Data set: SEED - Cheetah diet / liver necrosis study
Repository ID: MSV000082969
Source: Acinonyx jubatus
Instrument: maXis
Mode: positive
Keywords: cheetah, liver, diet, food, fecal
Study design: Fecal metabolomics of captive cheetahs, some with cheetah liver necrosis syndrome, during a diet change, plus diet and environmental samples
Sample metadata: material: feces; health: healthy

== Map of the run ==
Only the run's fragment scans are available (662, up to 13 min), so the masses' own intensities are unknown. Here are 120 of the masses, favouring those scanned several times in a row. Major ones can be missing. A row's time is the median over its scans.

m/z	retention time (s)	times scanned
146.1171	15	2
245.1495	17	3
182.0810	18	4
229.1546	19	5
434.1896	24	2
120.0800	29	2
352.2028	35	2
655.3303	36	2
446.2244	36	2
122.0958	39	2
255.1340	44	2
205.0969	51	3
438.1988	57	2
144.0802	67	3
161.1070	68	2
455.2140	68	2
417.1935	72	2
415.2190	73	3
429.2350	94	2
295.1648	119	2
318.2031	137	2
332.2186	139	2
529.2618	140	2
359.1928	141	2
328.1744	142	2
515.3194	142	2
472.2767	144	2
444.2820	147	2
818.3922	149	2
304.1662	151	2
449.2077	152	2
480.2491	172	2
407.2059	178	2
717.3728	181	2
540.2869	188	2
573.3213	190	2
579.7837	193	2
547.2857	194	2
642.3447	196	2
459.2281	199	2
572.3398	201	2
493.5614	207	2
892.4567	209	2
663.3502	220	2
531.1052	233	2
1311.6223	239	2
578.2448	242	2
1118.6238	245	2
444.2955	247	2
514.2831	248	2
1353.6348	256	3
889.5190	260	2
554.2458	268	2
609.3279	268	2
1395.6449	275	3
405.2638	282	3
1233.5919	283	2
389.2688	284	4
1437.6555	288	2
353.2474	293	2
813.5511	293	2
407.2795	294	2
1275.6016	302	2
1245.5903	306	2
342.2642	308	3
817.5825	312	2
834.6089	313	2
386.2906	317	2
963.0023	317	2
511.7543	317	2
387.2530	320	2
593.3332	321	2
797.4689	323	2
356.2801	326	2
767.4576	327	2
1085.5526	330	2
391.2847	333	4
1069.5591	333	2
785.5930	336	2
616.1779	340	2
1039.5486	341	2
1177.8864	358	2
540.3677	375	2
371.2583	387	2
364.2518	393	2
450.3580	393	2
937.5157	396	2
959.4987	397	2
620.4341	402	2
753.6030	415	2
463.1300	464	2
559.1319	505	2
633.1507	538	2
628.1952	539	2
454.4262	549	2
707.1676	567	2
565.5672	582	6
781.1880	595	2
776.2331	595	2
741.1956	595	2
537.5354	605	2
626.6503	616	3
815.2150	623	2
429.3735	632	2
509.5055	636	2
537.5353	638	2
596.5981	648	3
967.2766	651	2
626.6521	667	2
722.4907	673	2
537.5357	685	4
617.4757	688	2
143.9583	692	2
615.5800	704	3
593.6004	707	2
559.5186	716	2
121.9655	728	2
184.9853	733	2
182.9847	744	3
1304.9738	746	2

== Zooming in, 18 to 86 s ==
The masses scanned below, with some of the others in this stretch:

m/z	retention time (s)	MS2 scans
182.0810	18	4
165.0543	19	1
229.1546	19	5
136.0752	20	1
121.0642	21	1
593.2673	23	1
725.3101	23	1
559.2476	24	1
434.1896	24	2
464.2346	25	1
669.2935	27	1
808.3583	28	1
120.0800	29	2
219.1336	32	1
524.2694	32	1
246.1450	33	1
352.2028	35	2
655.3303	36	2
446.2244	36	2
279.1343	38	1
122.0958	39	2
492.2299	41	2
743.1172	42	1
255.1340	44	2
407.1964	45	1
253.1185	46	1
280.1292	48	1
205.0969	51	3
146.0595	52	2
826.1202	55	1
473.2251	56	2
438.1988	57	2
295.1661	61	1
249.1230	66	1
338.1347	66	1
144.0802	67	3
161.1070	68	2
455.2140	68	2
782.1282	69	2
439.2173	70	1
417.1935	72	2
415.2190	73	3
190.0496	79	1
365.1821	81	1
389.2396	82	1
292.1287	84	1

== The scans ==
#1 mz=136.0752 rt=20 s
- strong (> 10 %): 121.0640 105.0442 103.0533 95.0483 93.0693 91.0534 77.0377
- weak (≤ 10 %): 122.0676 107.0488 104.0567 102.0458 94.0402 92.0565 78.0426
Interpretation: Composition C8H10NO+; not identified further. May be an in-source fragment.
Peak assignments: m/z 95.0483 C6H7O+ (loss of C2H3N); m/z 93.0693 C7H9+ (loss of HNCO); m/z 91.0534 C7H7+ (loss of CH3NO); m/z 77.0377 C6H5+ (loss of C2H5NO)

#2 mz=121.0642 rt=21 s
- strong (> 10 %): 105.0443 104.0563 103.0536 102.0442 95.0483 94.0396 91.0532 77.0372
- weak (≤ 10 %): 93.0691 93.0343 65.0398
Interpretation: Composition C8H9O+; not identified further. May be an in-source fragment.

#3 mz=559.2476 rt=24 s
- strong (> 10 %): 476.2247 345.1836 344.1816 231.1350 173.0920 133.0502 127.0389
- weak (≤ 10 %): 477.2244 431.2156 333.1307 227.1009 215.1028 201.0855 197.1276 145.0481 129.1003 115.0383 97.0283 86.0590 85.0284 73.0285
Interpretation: Small ions: 173.0920 C7H13N2O3+, 133.0502 C6H5N4+, 127.0389 C6H7O3+, 115.0383 C5H7O3+, 97.0283 C5H5O2+, 85.0284 C4H5O2+, 73.0285 C3H5O2+. Formula: undetermined. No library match.

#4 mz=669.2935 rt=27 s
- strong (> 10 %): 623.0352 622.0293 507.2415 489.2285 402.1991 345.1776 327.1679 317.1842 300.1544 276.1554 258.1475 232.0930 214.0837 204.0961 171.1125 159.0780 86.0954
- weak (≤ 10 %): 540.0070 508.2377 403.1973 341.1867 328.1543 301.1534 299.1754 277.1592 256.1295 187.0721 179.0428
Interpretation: Precursor loses C6H12O6 to 489.2285. Small ions: 171.1125 C8H15N2O2+. Formula: undetermined. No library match.

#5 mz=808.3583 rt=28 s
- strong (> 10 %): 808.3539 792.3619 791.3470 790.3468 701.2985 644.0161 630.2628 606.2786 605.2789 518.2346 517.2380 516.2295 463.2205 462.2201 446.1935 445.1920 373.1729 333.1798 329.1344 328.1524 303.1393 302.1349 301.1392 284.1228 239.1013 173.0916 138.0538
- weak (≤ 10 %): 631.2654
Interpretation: Tentatively CC(=O)NC1C(O)OC(CO)C(O)C1OC(C)C(=O)NC(C)C(=O)NC(CCC(=O)NC(CCCC(N)C(=O)O)C(=O)NC(C)C(=O)NC(C)C(=O)O)C(=O)O or a related isomer (C32H53N7O17, [M+H]+).
Peak assignments: m/z 808.3539 C32H54N7O17+ (precursor); m/z 790.3468 C32H52N7O16+ (loss of H2O); m/z 701.2985 C29H45N6O14+; m/z 631.2654 C23H43N4O16+; m/z 606.2786 C21H44N5O15+; m/z 517.2380 C23H37N2O11+; m/z 516.2295 C21H34N5O10+; m/z 328.1524 C19H22NO4+; m/z 284.1228 C12H18N3O5+; m/z 239.1013 C11H15N2O4+; m/z 173.0916 C7H13N2O3+; m/z 138.0538 C7H8NO2+

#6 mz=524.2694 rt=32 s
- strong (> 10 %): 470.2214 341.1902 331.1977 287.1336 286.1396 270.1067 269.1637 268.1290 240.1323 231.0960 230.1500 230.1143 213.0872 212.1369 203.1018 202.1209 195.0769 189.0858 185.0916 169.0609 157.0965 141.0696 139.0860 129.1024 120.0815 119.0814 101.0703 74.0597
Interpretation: Small ions: 157.0965 C7H13N2O2+, 141.0696 C11H9+, 139.0860 C7H11N2O+, 129.1024 C6H13N2O+, 119.0814 C4H11N2O2+, 101.0703 C4H9N2O+, 74.0597 C3H8NO+. Formula: undetermined. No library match.

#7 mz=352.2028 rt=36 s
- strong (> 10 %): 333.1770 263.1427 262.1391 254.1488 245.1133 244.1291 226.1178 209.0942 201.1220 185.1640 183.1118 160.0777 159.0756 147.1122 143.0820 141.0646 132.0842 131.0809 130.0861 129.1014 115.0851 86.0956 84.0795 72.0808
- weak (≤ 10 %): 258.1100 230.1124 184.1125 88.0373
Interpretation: Small ions: 147.1122 C6H15N2O2+, 131.0809 C5H11N2O2+, 130.0861 C6H12NO2+, 86.0956 C5H12N+, 72.0808 C4H10N+. Formula: undetermined. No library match.

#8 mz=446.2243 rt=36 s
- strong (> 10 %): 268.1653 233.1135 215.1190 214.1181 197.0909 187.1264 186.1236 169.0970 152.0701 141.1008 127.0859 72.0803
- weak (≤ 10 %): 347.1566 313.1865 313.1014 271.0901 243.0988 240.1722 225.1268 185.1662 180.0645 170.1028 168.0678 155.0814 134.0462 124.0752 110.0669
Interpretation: Likely formula C18H31N5O8 ([M+H]+, ion C18H32N5O8+). A better scan would help confirm this.
Peak assignments: m/z 313.1865 C14H25N4O4+; m/z 313.1014 C13H17N2O7+; m/z 268.1653 C13H22N3O3+; m/z 214.1181 C9H16N3O3+; m/z 197.0909 C9H13N2O3+; m/z 186.1236 C8H16N3O2+; m/z 180.0645 C9H10NO3+; m/z 169.0970 C8H13N2O2+; m/z 155.0814 C7H11N2O2+; m/z 152.0701 C8H10NO2+; m/z 134.0462 C5H4N5+; m/z 127.0859 C6H11N2O+; m/z 124.0752 C7H10NO+; m/z 72.0803 C4H10N+

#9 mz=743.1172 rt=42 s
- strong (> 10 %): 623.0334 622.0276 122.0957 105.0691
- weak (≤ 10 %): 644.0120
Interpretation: Small ions: 122.0957 C8H12N+, 105.0691 C8H9+. Formula: undetermined. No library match.

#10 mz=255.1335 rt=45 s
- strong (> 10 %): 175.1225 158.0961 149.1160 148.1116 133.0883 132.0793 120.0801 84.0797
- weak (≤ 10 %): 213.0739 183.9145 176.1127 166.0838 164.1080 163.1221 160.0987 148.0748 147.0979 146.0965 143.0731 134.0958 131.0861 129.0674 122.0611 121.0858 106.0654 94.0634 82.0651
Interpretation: Likely formula C12H18N2O4 ([M+H]+, ion C12H19N2O4+).
Peak assignments: m/z 175.1225 C11H15N2+ (loss of CH4O4); m/z 163.1221 C10H15N2+ (loss of C2H4O4); m/z 158.0961 C11H12N+; m/z 148.1116 C10H14N+; m/z 148.0748 C9H10NO+; m/z 146.0965 C10H12N+; m/z 134.0958 C9H12N+; m/z 133.0883 C9H11N+•; m/z 131.0861 C10H11+; m/z 120.0801 C8H10N+; m/z 106.0654 C7H8N+; m/z 84.0797 C5H10N+; m/z 82.0651 C5H8N+

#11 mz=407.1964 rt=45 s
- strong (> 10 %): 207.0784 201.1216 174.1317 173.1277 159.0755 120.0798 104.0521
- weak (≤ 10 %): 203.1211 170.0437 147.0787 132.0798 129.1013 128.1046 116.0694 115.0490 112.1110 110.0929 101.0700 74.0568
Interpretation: Small ions: 173.1277 C8H17N2O2+, 159.0755 C6H11N2O3+, 132.0798 C9H10N+, 120.0798 C8H10N+, 101.0700 C4H9N2O+. Formula: undetermined. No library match.

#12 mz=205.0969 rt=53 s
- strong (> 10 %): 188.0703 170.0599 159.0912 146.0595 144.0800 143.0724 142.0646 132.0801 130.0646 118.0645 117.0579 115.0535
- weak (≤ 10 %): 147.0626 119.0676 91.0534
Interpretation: Neutral formula C11H12N2O2 ([M+H]+); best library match Tryptophan, SMILES c12ccccc1[nH]cc2CC(N)C(=O)O.
Peak assignments: m/z 188.0703 C11H10NO2+ (loss of NH3); m/z 170.0599 C11H8NO+ (loss of H2O + NH3); m/z 159.0912 C10H11N2+ tryptophan immonium; m/z 146.0595 C9H8NO+ (loss of C2H5NO); m/z 144.0800 C10H10N+ (loss of CH3NO2); m/z 143.0724 C10H9N+•; m/z 142.0646 C10H8N+ (loss of CH5NO2); m/z 132.0801 C9H10N+ (*Cc1c[nH]c2ccccc12); m/z 130.0646 C9H8N+ indolylmethyl (quinolinium); m/z 118.0645 C8H8N+ (*c1c[nH]c2ccccc12); m/z 117.0579 C8H7N+•; m/z 115.0535 C9H7+ (loss of C2H6N2O2); m/z 91.0534 C7H7+

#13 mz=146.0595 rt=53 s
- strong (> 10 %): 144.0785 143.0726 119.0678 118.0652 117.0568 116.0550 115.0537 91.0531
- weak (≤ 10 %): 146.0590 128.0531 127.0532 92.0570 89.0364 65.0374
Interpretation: Composition C9H8NO+; not identified further. May be an in-source fragment.
Peak assignments: m/z 146.0590 C9H8NO+ (precursor); m/z 118.0652 C8H8N+ (loss of CO); m/z 117.0568 C8H7N+•; m/z 91.0531 C7H7+ (loss of C2HNO); m/z 65.0374 C5H5+ (loss of C4H3NO)

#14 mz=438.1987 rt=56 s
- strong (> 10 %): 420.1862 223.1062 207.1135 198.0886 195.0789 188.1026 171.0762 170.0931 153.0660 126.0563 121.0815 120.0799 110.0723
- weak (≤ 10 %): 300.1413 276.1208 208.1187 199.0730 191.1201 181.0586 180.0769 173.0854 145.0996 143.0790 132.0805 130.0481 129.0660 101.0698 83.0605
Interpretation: Likely formula C19H27N5O7 ([M+H]+, ion C19H28N5O7+).
Peak assignments: m/z 420.1862 C19H26N5O6+ (loss of H2O); m/z 223.1062 C11H15N2O3+; m/z 188.1026 C7H14N3O3+; m/z 180.0769 C8H10N3O2+; m/z 171.0762 C7H11N2O3+; m/z 153.0660 C7H9N2O2+; m/z 132.0805 C9H10N+; m/z 129.0660 C5H9N2O2+; m/z 120.0799 C8H10N+; m/z 101.0698 C4H9N2O+; m/z 83.0605 C4H7N2+
Candidates for C19H27N5O7 [M+H]+, with the chance of each: 21% NC(=O)CCC(N)C(=O)NC(CO)C(=O)NC(Cc1ccccc1)C(=O)NCC(=O)O (in silico); 79% not listed

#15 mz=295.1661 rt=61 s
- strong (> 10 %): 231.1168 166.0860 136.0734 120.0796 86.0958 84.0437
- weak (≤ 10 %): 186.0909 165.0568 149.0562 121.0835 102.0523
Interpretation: Likely formula C15H22N2O4 ([M+H]+, ion C15H23N2O4+).
Peak assignments: m/z 186.0909 C12H12NO+; m/z 166.0860 C9H12NO2+; m/z 149.0562 C4H9N2O4+; m/z 120.0796 C8H10N+; m/z 86.0958 C5H12N+; m/z 84.0437 C4H6NO+
Candidates for C15H22N2O4 [M+H]+, with the chance of each: 12% H-Leu-Tyr-OH, CC(C)CC(N)C(=O)NC(Cc1ccc(O)cc1)C(=O)O; 3% Ile-Tyr, CCC(C)C(N)C(=O)NC(Cc1ccc(O)cc1)C(=O)O; 85% not listed

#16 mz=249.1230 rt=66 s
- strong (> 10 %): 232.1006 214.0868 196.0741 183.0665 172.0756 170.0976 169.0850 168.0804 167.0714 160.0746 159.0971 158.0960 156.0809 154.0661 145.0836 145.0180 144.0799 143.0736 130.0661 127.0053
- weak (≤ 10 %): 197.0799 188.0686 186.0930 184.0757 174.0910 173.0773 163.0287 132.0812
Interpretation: Likely formula C13H16N2O3 ([M+H]+, ion C13H17N2O3+).
Peak assignments: m/z 196.0741 C13H10NO+ (loss of 2 H2O + NH3); m/z 184.0757 C12H10NO+; m/z 183.0665 C12H9NO+•; m/z 174.0910 C11H12NO+ (loss of C2H5NO2); m/z 172.0756 C11H10NO+ (loss of C2H7NO2); m/z 168.0804 C12H10N+; m/z 160.0746 C10H10NO+ (loss of C3H7NO2); m/z 158.0960 C11H12N+ (loss of C2H5NO3); m/z 156.0809 C11H10N+ (loss of C2H7NO3); m/z 144.0799 C10H10N+; m/z 132.0812 C9H10N+
Candidates for C13H16N2O3 [M+H]+, with the chance of each: 26% 2-amino-3-[2-(2-hydroxyethyl)-1H-indol-3-yl]propanoic acid, NC(Cc1c(CCO)[nH]c2ccccc12)C(=O)O; 6% NC(CC12COCC1Nc1ccccc12)C(=O)O; 4% NC(CC12CCOC1Nc1ccccc12)C(=O)O; 4% NC(CC12OCCC1Nc1ccccc12)C(=O)O; 60% not listed

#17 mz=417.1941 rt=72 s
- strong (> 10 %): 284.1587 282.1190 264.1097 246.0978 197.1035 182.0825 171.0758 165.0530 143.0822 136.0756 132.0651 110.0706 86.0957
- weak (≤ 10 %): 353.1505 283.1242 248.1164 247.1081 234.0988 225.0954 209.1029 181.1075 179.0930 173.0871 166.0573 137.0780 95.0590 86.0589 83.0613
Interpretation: Small ions: 171.0758 C7H11N2O3+, 136.0756 C8H10NO+, 132.0651 C5H10NO3+, 110.0706 C5H8N3+, 86.0957 C5H12N+. Formula: undetermined. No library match.

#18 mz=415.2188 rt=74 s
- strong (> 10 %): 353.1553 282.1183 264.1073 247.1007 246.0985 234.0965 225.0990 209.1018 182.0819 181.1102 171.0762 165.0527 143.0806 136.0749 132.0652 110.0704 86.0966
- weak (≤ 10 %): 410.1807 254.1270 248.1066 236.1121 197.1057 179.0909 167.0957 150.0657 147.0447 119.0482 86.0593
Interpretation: Likely formula C18H30N4O7 ([M+H]+, ion C18H31N4O7+). A better scan would help confirm this.
Peak assignments: m/z 264.1073 C10H18NO7+; m/z 254.1270 C15H16N3O+; m/z 236.1121 C9H18NO6+; m/z 234.0965 C9H16NO6+; m/z 225.0990 C11H15NO4+•; m/z 197.1057 C13H13N2+; m/z 179.0909 C7H15O5+; m/z 171.0762 C7H11N2O3+; m/z 165.0527 C7H7N3O2+•; m/z 150.0657 C7H8N3O+; m/z 143.0806 C6H11N2O2+; m/z 136.0749 C8H10NO+; m/z 132.0652 C5H10NO3+; m/z 119.0482 C8H7O+; m/z 110.0704 C5H8N3+; m/z 86.0966 C5H12N+; m/z 86.0593 C4H8NO+
Candidates for C18H30N4O7 [M+H]+, with the chance of each: 7% CC(C)CC(NC(=O)CNC(=O)C1CC(O)CN1)C(=O)N1CC(O)CC1C(=O)O (in silico); 3% CC(=O)NC(C)C(=O)NCC(=O)NC(CC(C)C)C(=O)N1CC(O)CC1C(=O)O (in silico); 90% not listed

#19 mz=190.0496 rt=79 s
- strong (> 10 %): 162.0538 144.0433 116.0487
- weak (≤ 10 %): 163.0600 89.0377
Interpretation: [M+H]+ of C10H7NO3, probably Kynurenic acid, O=C(O)c1cc(=O)c2ccccc2[nH]1.
Peak assignments: m/z 162.0538 C9H8NO2+ (loss of CO); m/z 144.0433 C9H6NO+ (loss of CH2O2); m/z 116.0487 C8H6N+ (loss of C2H2O3); m/z 89.0377 C7H5+
Candidates for C10H7NO3 [M+H]+, with the chance of each: 78% Kynurenic acid, O=C(O)c1cc(=O)c2ccccc2[nH]1; 5% 8-hydroxy-2-quinolinecarboxylic acid, O=C(O)c1ccc2cccc(O)c2n1; 17% not listed

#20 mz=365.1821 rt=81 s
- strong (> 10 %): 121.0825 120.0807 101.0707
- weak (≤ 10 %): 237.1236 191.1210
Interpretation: Likely formula C17H24N4O5 ([M+H]+, ion C17H25N4O5+).
Peak assignments: m/z 237.1236 C12H17N2O3+; m/z 120.0807 C8H10N+; m/z 101.0707 C4H9N2O+
Candidates for C17H24N4O5 [M+H]+, with the chance of each: 10% CC(N)C(=O)NCC(=O)NC(Cc1ccccc1)C(=O)NC(C)C(=O)O (in silico); 90% not listed

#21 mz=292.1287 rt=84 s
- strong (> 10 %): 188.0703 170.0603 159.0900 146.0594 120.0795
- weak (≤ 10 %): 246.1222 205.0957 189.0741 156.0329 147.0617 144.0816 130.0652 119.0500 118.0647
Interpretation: Tentatively NC(CO)C(=O)NC(Cc1c[nH]c2ccccc12)C(=O)O or a related isomer (C14H17N3O4, [M+H]+).
Peak assignments: m/z 246.1222 C13H16N3O2+ (loss of CH2O2); m/z 205.0957 C11H13N2O2+ (loss of C3H5NO2); m/z 188.0703 C11H10NO2+; m/z 170.0603 C11H8NO+; m/z 146.0594 C9H8NO+; m/z 130.0652 C9H8N+; m/z 120.0795 C8H10N+; m/z 118.0647 C8H8N+
Candidates for C14H17N3O4 [M+H]+, with the chance of each: 39% NC(CO)C(=O)NC(Cc1c[nH]c2ccccc12)C(=O)O; 61% not listed

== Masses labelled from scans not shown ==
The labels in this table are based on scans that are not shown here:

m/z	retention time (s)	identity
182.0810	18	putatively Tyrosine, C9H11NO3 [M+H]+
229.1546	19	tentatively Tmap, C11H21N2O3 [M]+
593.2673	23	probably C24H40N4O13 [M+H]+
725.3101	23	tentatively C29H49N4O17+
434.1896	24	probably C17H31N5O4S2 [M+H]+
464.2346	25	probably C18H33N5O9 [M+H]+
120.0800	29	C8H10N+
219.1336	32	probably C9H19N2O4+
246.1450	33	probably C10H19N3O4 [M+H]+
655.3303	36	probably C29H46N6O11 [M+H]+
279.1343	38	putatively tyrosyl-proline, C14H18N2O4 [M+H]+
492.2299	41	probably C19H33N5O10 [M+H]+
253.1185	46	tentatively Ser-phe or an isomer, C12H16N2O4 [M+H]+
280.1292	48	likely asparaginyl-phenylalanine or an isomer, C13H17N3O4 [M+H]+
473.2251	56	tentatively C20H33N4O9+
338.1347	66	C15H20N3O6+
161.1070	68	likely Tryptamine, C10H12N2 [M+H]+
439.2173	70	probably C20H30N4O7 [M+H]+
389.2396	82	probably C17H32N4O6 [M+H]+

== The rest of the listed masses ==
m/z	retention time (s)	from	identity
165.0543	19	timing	probably [M+H-NH3]+ of the molecule that gives 182.0810 (putatively Tyrosine)
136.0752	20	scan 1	C8H10NO+
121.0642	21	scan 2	probably C8H9O+
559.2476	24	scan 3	no label
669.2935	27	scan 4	no label
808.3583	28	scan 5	tentatively CC(=O)NC1C(O)OC(CO)C(O)C1OC(C)C(=O)NC(C)C(=O)NC(CCC(=O)NC(CCCC(N)C(=O)O)C(=O)NC(C)C(=O)NC(C)C(=O)O)C(=O)O or an isomer, C32H53N7O17 [M+H]+
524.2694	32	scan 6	no label
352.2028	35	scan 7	no label
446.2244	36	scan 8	probably C18H31N5O8 [M+H]+
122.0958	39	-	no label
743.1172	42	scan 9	no label
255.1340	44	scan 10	probably C12H18N2O4 [M+H]+
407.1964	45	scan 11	no label
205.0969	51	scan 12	putatively Tryptophan, C11H12N2O2 [M+H]+
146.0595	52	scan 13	probably C9H8NO+
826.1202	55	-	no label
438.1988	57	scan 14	probably C19H27N5O7 [M+H]+
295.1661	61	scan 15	probably C15H22N2O4 [M+H]+
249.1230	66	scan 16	probably C13H16N2O3 [M+H]+
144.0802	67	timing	probably [M+H-NH3]+ of the molecule that gives 161.1070 (likely Tryptamine)
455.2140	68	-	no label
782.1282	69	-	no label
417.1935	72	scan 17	no label
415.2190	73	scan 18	probably C18H30N4O7 [M+H]+
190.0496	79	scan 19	likely Kynurenic acid, C10H7NO3 [M+H]+
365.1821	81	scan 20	probably C17H24N4O5 [M+H]+
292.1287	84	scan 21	tentatively NC(CO)C(=O)NC(Cc1c[nH]c2ccccc12)C(=O)O or an isomer, C14H17N3O4 [M+H]+

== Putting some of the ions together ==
- At 18 s, 2 masses probably come from one molecule, putatively Tyrosine (C9H11NO3): 182.0810 [M+H]+ and 165.0543 [M+H-NH3]+.
- At 68 s, 2 masses probably come from one molecule, likely Tryptamine (C10H12N2): 161.1070 [M+H]+ and 144.0802 [M+H-NH3]+.